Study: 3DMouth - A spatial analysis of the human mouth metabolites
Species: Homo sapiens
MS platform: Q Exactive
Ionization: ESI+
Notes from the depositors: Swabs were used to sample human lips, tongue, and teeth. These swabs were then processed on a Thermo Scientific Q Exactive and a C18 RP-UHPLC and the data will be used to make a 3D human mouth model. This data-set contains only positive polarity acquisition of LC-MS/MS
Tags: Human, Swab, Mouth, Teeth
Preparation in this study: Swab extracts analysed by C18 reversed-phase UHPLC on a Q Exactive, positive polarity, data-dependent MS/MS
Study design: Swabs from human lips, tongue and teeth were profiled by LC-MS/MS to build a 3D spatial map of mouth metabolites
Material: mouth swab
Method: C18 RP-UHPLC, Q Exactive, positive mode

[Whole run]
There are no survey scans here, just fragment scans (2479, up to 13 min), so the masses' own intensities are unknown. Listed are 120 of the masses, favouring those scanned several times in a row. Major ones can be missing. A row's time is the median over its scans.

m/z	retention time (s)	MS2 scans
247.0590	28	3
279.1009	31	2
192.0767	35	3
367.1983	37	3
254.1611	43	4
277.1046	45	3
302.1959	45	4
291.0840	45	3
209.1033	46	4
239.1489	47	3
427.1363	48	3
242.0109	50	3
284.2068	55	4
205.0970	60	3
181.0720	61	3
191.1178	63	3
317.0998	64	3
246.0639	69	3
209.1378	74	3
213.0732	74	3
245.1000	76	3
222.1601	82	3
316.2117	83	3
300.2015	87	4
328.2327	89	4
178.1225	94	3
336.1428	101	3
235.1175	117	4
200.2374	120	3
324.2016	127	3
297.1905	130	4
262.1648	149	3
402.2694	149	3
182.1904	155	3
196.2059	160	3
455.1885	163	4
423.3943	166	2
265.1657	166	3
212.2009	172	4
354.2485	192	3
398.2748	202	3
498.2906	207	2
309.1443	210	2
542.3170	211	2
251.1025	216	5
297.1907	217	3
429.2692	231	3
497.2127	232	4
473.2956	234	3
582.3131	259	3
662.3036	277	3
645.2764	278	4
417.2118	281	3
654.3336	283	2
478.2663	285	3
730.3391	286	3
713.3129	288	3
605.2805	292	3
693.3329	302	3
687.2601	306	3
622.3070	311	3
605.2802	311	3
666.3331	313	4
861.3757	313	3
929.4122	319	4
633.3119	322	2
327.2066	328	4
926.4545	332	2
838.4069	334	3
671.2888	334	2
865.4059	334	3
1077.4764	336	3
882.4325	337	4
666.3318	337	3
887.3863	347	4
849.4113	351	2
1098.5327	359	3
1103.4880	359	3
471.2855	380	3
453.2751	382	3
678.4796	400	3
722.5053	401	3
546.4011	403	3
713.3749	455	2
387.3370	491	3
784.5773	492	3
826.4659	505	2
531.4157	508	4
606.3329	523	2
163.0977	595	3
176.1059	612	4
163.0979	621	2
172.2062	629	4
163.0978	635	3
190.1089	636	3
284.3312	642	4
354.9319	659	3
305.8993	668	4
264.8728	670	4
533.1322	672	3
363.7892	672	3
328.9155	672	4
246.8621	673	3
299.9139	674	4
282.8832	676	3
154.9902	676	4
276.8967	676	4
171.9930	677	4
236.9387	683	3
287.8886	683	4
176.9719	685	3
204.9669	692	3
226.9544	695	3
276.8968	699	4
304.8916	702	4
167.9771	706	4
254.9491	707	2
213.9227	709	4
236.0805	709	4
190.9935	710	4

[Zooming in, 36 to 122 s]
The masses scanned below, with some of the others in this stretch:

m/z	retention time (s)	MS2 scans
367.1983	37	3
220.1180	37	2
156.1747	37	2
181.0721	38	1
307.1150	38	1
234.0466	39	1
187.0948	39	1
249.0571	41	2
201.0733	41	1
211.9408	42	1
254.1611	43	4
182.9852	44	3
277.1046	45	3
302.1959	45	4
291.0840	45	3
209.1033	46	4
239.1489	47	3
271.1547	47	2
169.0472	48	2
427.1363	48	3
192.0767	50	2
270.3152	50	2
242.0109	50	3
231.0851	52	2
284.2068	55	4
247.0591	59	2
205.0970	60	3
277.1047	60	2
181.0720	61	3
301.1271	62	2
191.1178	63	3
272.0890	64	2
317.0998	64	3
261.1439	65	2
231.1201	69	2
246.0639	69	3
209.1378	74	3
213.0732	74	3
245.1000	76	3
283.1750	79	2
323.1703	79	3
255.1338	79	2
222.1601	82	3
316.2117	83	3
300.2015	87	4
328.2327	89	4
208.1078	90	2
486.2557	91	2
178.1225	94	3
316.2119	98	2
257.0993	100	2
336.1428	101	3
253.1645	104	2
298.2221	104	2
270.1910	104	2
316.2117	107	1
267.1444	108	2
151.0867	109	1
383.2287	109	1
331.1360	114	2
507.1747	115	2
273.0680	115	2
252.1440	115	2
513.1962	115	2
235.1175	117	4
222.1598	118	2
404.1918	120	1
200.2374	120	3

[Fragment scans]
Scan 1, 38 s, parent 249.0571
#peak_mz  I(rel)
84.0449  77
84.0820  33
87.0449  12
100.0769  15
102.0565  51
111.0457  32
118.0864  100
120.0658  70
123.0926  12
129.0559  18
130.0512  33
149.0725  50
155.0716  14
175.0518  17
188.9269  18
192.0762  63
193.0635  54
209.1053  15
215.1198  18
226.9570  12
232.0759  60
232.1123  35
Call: Low-mass fragments fit 100.0769 C5H10NO+, 87.0449 C4H7O2+.

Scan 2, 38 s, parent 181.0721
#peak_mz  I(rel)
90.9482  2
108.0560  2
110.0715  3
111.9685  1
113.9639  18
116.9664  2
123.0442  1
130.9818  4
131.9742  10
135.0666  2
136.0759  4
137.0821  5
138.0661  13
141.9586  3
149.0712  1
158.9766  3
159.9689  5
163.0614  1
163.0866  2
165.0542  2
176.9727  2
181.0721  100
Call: Composition C7H9N4O2+; not identified further.

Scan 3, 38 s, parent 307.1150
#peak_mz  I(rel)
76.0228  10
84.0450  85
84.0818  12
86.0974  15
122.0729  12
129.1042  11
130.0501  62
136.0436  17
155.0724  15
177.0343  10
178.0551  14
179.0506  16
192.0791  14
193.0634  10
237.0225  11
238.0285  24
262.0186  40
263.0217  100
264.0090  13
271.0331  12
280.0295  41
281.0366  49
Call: Low-mass fragments fit 130.0501 C5H8NO3+, 86.0974 C5H12N+, 84.0818 C5H10N+, 84.0450 C4H6NO+. Often a marker: 86.0974 (leucine or isoleucine immonium), 84.0450 (glutamate or glutamine fragment); isomers are possible.

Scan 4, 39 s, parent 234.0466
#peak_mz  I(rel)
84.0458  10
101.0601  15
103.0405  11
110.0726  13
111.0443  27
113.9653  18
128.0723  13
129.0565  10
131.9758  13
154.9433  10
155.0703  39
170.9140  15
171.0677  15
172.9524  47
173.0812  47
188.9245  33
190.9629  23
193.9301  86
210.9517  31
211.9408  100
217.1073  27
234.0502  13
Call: No annotation.

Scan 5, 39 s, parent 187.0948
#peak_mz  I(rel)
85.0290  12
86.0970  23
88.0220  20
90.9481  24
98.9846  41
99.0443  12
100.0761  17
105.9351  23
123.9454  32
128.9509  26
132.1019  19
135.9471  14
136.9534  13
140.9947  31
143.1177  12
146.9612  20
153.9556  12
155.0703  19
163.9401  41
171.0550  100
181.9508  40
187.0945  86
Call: Likely inorganic or metal-containing ion. A better scan would help confirm this. (p = 0.78)

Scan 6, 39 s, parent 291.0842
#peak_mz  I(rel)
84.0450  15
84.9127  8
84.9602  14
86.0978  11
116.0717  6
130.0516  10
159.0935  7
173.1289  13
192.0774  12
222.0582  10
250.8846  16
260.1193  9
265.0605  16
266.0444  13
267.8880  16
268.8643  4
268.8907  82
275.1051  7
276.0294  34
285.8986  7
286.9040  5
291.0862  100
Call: Low-mass fragments fit 116.0717 C5H10NO2+, 84.0450 C4H6NO+. Often a marker: 84.0450 (glutamate or glutamine fragment); isomers are possible.

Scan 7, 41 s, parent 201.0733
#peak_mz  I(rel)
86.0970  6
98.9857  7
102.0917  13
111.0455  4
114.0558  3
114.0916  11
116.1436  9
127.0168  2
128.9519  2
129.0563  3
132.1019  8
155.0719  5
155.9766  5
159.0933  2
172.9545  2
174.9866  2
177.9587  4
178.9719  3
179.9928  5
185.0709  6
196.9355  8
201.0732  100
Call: Not annotated.

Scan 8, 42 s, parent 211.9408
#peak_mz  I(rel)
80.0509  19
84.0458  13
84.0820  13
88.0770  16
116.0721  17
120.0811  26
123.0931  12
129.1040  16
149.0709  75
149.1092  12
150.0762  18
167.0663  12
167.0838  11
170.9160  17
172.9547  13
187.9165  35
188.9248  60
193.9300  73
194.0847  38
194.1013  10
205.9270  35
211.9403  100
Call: Precursor loses H2O to 193.9300.

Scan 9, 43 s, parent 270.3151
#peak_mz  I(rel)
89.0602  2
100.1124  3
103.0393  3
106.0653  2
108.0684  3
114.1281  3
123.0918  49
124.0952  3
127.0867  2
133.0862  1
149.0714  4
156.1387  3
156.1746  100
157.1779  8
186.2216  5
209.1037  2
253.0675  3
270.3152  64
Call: Tentative composition C18H40N+. (p = 0.60).
Ranked candidates for C18H40N [M]+:
  dihexyl(dipropyl)azanium, CCCCCC[N+](CCC)(CCC)CCCCCC: 27%
  not listed: 73%
Assigned peaks:
  156.1746 C10H22N+
  186.2216 C12H28N+
  270.3152 C18H40N+ precursor

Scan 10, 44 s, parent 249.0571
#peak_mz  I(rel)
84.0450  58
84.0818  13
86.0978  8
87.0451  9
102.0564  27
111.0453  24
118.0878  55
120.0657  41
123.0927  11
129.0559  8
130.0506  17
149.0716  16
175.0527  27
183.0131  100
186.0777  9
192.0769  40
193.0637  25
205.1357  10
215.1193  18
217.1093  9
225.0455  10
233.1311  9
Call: Low-mass fragments fit 129.0559 C6H9O3+.

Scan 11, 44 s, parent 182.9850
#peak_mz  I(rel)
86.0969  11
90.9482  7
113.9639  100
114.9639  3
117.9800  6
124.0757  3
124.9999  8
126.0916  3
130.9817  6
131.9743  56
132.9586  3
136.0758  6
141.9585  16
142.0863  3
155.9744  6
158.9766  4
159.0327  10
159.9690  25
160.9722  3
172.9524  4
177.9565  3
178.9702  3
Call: Likely inorganic or metal-containing ion. (p = 0.80)

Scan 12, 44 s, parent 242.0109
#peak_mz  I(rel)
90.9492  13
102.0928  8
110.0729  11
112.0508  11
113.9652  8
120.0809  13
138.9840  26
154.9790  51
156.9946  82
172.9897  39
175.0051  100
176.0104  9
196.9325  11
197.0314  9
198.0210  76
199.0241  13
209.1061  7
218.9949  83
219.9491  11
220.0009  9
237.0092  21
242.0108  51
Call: Reads as iron adduct ion (FeC8H12NO4+). (p = 0.91)

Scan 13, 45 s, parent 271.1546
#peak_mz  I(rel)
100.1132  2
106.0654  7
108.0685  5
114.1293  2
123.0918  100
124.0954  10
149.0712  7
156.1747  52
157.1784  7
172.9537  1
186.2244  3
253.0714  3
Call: Tentative composition C15H19N4O+. (p = 0.70).
Ranked candidates for C15H18N4O [M+H]+:
  1,3-bis(5-amino-2-methylphenyl)urea, Cc1ccc(N)cc1NC(=O)Nc1cc(N)ccc1C: 45%
  1,3-bis(3-amino-4-methylphenyl)urea, Cc1ccc(NC(=O)Nc2ccc(C)c(N)c2)cc1N: 5%
  1,3-bis(3-amino-2-methylphenyl)urea, Cc1c(N)cccc1NC(=O)Nc1cccc(N)c1C: 3%
  not listed: 47%
Assigned peaks:
  106.0654 C7H8N+
  123.0918 C7H11N2+
  149.0712 C8H9N2O+

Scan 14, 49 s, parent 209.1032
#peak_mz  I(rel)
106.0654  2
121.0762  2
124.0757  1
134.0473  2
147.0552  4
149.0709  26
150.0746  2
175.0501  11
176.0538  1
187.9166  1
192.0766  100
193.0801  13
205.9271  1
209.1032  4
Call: Composition C9H13N4O2+; not identified further. (p = 1.00).
Assigned peaks:
  149.0709 C8H9N2O+
  192.0766 C9H10N3O2+
  209.1032 C9H13N4O2+ precursor

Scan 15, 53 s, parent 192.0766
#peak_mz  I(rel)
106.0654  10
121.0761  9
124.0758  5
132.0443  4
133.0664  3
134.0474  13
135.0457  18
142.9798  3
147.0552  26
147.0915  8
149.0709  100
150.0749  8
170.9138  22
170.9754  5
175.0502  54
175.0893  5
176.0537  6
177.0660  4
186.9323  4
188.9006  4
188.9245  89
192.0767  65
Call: Likely formula C9H9N3O2 ([M+H]+, ion C9H10N3O2+). (p = 0.90).
Assigned peaks:
  106.0654 C7H8N+
  121.0761 C7H9N2+
  124.0758 C7H10NO+
  134.0474 C7H6N2O+•
  147.0552 C8H7N2O+
  149.0709 C8H9N2O+
  175.0502 C9H7N2O2+
  192.0767 C9H10N3O2+ precursor

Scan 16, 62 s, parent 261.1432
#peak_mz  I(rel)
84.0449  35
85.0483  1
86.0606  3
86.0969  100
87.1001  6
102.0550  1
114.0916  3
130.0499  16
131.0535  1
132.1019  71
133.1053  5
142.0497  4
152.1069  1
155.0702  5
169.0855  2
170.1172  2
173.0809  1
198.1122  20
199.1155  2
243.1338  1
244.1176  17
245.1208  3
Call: Level 2: gamma-Glutamylleucine | C11H20N2O5 | [M+H]+ | CC(C)CC(N=C(O)CCC(N)C(=O)O)C(=O)O Stereochemistry is not determined. Class: Organic acids and derivatives / Carboxylic acids and derivatives.
Assigned peaks:
  84.0449 C4H6NO+
  86.0606 C4H8NO+
  86.0969 C5H12N+
  102.0550 C4H8NO2+
  130.0499 C5H8NO3+
  132.1019 C6H14NO2+
  142.0497 C6H8NO3+
  152.1069 C9H14NO+
  169.0855 C9H13O3+
  170.1172 C9H16NO2+
  198.1122 C10H16NO3+
  243.1338 C11H19N2O4+
  244.1176 C11H18NO5+

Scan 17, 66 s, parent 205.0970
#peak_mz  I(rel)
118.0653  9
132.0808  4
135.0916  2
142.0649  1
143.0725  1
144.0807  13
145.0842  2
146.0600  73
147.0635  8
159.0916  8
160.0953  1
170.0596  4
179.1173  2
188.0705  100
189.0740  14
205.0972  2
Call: C11H12N2O2, seen as [M+H]+. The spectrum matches Tryptophan, NC(Cc1c[nH]c2ccccc12)C(=O)O (MSI level 2). Could also be O=C(O)CNCc1c[nH]c2ccccc12. Compound class: Organoheterocyclic compounds > Indoles and derivatives.
Assigned peaks:
  118.0653 C8H8N+
  132.0808 C9H10N+
  142.0649 C10H8N+
  144.0807 C10H10N+
  146.0600 C9H8NO+
  159.0916 C10H11N2+
  188.0705 C11H10NO2+
  205.0972 C11H13N2O2+ precursor

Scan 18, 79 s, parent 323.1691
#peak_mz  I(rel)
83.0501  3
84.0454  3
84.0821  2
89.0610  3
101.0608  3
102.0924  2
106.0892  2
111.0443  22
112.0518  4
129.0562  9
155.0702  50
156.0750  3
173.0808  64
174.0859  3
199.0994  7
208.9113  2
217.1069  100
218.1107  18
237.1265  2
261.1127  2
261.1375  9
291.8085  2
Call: Composition C14H27O8+; not identified further. (p = 0.98). Class: Fatty Acyls.
Assigned peaks:
  111.0443 C6H7O2+
  217.1069 C10H17O5+

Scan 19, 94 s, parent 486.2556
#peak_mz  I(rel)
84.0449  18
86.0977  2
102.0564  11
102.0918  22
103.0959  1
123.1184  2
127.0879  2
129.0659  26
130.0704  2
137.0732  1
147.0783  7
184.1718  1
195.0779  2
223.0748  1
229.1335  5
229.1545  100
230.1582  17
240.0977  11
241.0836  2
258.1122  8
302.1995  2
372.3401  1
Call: Composition C21H36N5O8+; not identified further. (p = 0.97).
Assigned peaks:
  84.0449 C4H6NO+
  102.0918 C5H12NO+
  129.0659 C5H9N2O2+
  229.1335 C14H17N2O+
  229.1545 C11H21N2O3+
  240.0977 C10H14N3O4+

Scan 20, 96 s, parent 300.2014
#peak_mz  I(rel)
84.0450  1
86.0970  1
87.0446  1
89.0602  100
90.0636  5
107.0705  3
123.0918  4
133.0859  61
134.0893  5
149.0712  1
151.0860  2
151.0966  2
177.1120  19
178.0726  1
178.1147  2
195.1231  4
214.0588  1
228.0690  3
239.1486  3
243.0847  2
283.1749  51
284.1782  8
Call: [M+NH4]+ of C12H26O7: Hexaethylene glycol, OCCOCCOCCOCCOCCOCCO. (p = 0.93). Class: Organooxygen compounds.
Ranked candidates for C12H26O7 [M+NH4]+:
  Hexaethylene glycol, OCCOCCOCCOCCOCCOCCO: 93%
  not listed: 7%
Assigned peaks:
  89.0602 C4H9O2+ (*CCOCCO)
  283.1749 C12H27O7+

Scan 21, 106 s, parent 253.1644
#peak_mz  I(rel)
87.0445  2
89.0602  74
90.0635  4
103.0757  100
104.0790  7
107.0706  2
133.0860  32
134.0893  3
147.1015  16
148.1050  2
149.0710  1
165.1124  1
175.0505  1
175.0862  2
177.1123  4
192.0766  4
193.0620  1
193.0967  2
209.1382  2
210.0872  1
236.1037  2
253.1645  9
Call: Composition C11H25O6+; not identified further. (p = 1.00). Class: Organooxygen compounds.
Assigned peaks:
  89.0602 C4H9O2+
  103.0757 C5H11O2+
  147.1015 C7H15O3+
  177.1123 C8H17O4+
  253.1645 C11H25O6+ precursor

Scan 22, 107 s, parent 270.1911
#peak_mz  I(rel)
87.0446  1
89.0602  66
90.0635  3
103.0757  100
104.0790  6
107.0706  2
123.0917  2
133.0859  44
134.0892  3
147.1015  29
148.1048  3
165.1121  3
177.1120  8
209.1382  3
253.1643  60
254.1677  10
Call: [M+NH4]+ of C11H24O6: 2,5,8,11,14-Pentaoxahexadecan-16-ol, COCCOCCOCCOCCOCCO. (p = 0.95). Class: Organooxygen compounds.
Ranked candidates for C11H24O6 [M+NH4]+:
  2,5,8,11,14-Pentaoxahexadecan-16-ol, COCCOCCOCCOCCOCCO: 95%
  not listed: 5%
Assigned peaks:
  89.0602 C4H9O2+
  103.0757 C5H11O2+ (*CCOCCOC)
  147.1015 C7H15O3+ (*CCOCCOCCOC)
  177.1120 C8H17O4+
  253.1643 C11H25O6+

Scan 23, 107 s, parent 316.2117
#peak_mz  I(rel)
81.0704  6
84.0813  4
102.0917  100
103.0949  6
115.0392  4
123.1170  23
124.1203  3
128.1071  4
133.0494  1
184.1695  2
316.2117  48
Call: Likely formula C16H29NO5 ([M+H]+, ion C16H30NO5+). (p = 0.92). Class: Fatty Acyls.
Ranked candidates for C16H29NO5 [M+H]+:
  COC(=O)CCC(=O)OCCN1C(C)(C)CC(O)CC1(C)C: 11%
  CC1(C)CC(OC(=O)CCCC(=O)O)CC(C)(C)N1CCO (in silico): 3%
  COC(=O)CCC(=O)OC1CC(C)(C)N(CCO)C(C)(C)C1 (in silico): 3%
  not listed: 83%
Assigned peaks:
  81.0704 C6H9+
  102.0917 C5H12NO+
  115.0392 C5H7O3+
  123.1170 C9H15+
  316.2117 C16H30NO5+ precursor

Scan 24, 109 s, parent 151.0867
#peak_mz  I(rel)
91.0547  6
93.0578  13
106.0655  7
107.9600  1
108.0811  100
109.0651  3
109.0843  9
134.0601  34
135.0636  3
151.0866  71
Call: Composition C8H11N2O+; not identified further. (p = 1.00). Class: Benzene and substituted derivatives.
Assigned peaks:
  91.0547 C7H7+
  93.0578 C6H7N+•
  106.0655 C7H8N+
  108.0811 C7H10N+
  134.0601 C8H8NO+
  151.0866 C8H11N2O+ precursor

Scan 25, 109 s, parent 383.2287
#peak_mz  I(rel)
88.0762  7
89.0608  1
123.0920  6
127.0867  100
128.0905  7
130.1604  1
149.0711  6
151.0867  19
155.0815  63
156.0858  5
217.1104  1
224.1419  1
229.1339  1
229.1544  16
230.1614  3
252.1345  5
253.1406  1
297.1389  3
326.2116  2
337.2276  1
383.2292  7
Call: Likely formula C18H30N4O5 ([M+H]+, ion C18H31N4O5+). (p = 0.99). Class: Polypeptides.
Ranked candidates for C18H30N4O5 [M+H]+:
  CC(C)CC(NC(=O)C1CCCN1C(=O)C1CCCN1C(=O)CN)C(=O)O (in silico): 8%
  CCC(C)C(NC(=O)C1CCCN1C(=O)C1CCCN1C(=O)CN)C(=O)O (in silico): 8%
  not listed: 84%
Assigned peaks:
  88.0762 C4H10NO+
  123.0920 C7H11N2+
  127.0867 C6H11N2O+
  149.0711 C8H9N2O+
  151.0867 C8H11N2O+
  229.1544 C11H21N2O3+
  252.1345 C12H18N3O3+
  383.2292 C18H31N4O5+ precursor

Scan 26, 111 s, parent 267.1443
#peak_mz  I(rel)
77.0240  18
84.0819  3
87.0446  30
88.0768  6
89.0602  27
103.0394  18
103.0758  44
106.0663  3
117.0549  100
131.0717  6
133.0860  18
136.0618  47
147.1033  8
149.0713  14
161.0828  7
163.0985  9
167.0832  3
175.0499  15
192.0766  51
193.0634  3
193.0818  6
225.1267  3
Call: Composition C11H23O7+; not identified further. This ion alone may not settle the call. (p = 0.93).
Assigned peaks:
  77.0240 C2H5O3+
  87.0446 C4H7O2+
  89.0602 C4H9O2+
  103.0394 C4H7O3+
  103.0758 C5H11O2+
  117.0549 C5H9O3+

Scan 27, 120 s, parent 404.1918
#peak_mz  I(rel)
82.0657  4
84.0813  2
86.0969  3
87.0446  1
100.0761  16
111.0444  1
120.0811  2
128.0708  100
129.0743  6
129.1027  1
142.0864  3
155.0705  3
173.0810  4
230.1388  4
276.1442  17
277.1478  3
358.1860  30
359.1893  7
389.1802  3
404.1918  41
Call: Tentative composition C18H30NO9+. (p = 0.61).
Assigned peaks:
  100.0761 C5H10NO+
  128.0708 C6H10NO2+
  276.1442 C12H22NO6+
  358.1860 C17H28NO7+
  404.1918 C18H30NO9+ precursor

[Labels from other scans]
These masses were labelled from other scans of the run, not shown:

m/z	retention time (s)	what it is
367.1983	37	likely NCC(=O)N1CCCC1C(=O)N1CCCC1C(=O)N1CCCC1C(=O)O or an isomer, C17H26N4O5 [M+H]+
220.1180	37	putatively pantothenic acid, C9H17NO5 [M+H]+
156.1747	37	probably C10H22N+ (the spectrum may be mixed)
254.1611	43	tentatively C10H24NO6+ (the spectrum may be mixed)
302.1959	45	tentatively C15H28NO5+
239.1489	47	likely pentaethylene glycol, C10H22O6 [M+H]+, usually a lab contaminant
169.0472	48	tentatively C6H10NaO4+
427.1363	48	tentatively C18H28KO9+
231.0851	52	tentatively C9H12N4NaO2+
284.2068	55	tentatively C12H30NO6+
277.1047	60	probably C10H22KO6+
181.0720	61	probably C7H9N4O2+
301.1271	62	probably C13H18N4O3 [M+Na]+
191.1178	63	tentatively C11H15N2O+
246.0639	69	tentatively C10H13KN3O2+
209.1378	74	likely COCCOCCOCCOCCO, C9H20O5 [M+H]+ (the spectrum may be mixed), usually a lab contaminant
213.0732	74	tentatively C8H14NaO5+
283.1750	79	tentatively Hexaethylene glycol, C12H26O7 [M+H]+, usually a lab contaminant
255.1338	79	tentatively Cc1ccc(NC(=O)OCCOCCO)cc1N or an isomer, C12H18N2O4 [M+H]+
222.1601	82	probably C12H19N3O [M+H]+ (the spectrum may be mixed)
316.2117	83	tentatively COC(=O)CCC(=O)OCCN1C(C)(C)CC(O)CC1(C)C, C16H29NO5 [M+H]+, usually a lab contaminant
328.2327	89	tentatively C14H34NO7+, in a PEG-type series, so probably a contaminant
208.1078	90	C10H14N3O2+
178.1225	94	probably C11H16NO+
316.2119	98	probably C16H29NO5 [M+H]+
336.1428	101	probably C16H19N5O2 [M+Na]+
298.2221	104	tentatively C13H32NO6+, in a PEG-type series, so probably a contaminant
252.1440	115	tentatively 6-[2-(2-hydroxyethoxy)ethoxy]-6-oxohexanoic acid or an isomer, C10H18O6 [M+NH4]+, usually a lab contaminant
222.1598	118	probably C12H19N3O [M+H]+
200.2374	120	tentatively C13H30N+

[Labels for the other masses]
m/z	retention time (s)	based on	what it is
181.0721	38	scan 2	probably C7H9N4O2+
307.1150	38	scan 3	not assigned
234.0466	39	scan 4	not assigned
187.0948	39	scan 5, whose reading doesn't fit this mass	not assigned
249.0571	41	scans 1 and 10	not assigned
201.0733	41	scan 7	not assigned
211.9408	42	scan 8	not assigned
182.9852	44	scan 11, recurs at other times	probably an inorganic or metal-containing ion (perhaps background, or a peak's tail)
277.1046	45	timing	probably [M+K]+ of the molecule that gives 239.1489 (likely pentaethylene glycol), usually a lab contaminant
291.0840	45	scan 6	not assigned
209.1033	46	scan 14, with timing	probably [M+NH4]+ of the molecule that gives 192.0767 (C9H9N3O2)
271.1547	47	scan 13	tentatively C15H19N4O+
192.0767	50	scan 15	probably C9H9N3O2 [M+H]+
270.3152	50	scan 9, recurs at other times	tentatively C18H40N+ (perhaps background, or a peak's tail)
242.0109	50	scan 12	probably an iron adduct ion
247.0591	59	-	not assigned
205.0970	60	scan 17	putatively Tryptophan or an isomer, C11H12N2O2 [M+H]+
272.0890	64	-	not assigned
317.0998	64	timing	probably [M+K]+ of the molecule that gives 301.1271 (C13H18N4O3)
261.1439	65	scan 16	putatively gamma-Glutamylleucine or an isomer, C11H20N2O5 [M+H]+
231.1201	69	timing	probably [M+Na]+ of the molecule that gives 209.1378 (likely COCCOCCOCCOCCO), usually a lab contaminant
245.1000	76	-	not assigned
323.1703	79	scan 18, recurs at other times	C14H27O8+ (perhaps background, or a peak's tail)
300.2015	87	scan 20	Hexaethylene glycol, C12H26O7 [M+NH4]+, usually a lab contaminant
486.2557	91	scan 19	C21H36N5O8+
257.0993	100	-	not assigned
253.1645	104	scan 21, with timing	probably [M+H]+ of the molecule that gives 270.1910 (2,5,8,11,14-Pentaoxahexadecan-16-ol), usually a lab contaminant
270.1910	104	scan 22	2,5,8,11,14-Pentaoxahexadecan-16-ol, C11H24O6 [M+NH4]+, usually a lab contaminant
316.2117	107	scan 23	probably C16H29NO5 [M+H]+
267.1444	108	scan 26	probably C11H23O7+
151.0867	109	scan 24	C8H11N2O+
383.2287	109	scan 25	probably C18H30N4O5 [M+H]+
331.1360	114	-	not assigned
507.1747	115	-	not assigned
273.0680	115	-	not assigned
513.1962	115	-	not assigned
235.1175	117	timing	probably [M+H]+ of the molecule that gives 252.1440 (C10H18O6), usually a lab contaminant
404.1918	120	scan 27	tentatively C18H30NO9+

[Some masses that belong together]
- At 47 s, 2 masses probably come from one molecule, likely pentaethylene glycol (C10H22O6), usually a lab contaminant: 239.1489 [M+H]+ and 277.1046 [M+K]+.
- At 50 s, 2 masses probably come from one molecule, C9H9N3O2: 192.0767 [M+H]+ and 209.1033 [M+NH4]+.
- At 62 s, 2 masses probably come from one molecule, C13H18N4O3: 301.1271 [M+Na]+ and 317.0998 [M+K]+.
- At 74 s, 2 masses probably come from one molecule, likely COCCOCCOCCOCCO (C9H20O5), usually a lab contaminant: 209.1378 [M+H]+ and 231.1201 [M+Na]+.
- At 104 s, 2 masses probably come from one molecule, 2,5,8,11,14-Pentaoxahexadecan-16-ol (C11H24O6), usually a lab contaminant: 270.1910 [M+NH4]+ and 253.1645 [M+H]+.
- At 115 s, 2 masses probably come from one molecule, tentatively 6-[2-(2-hydroxyethoxy)ethoxy]-6-oxohexanoic acid or an isomer (C10H18O6), usually a lab contaminant: 252.1440 [M+NH4]+ and 235.1175 [M+H]+.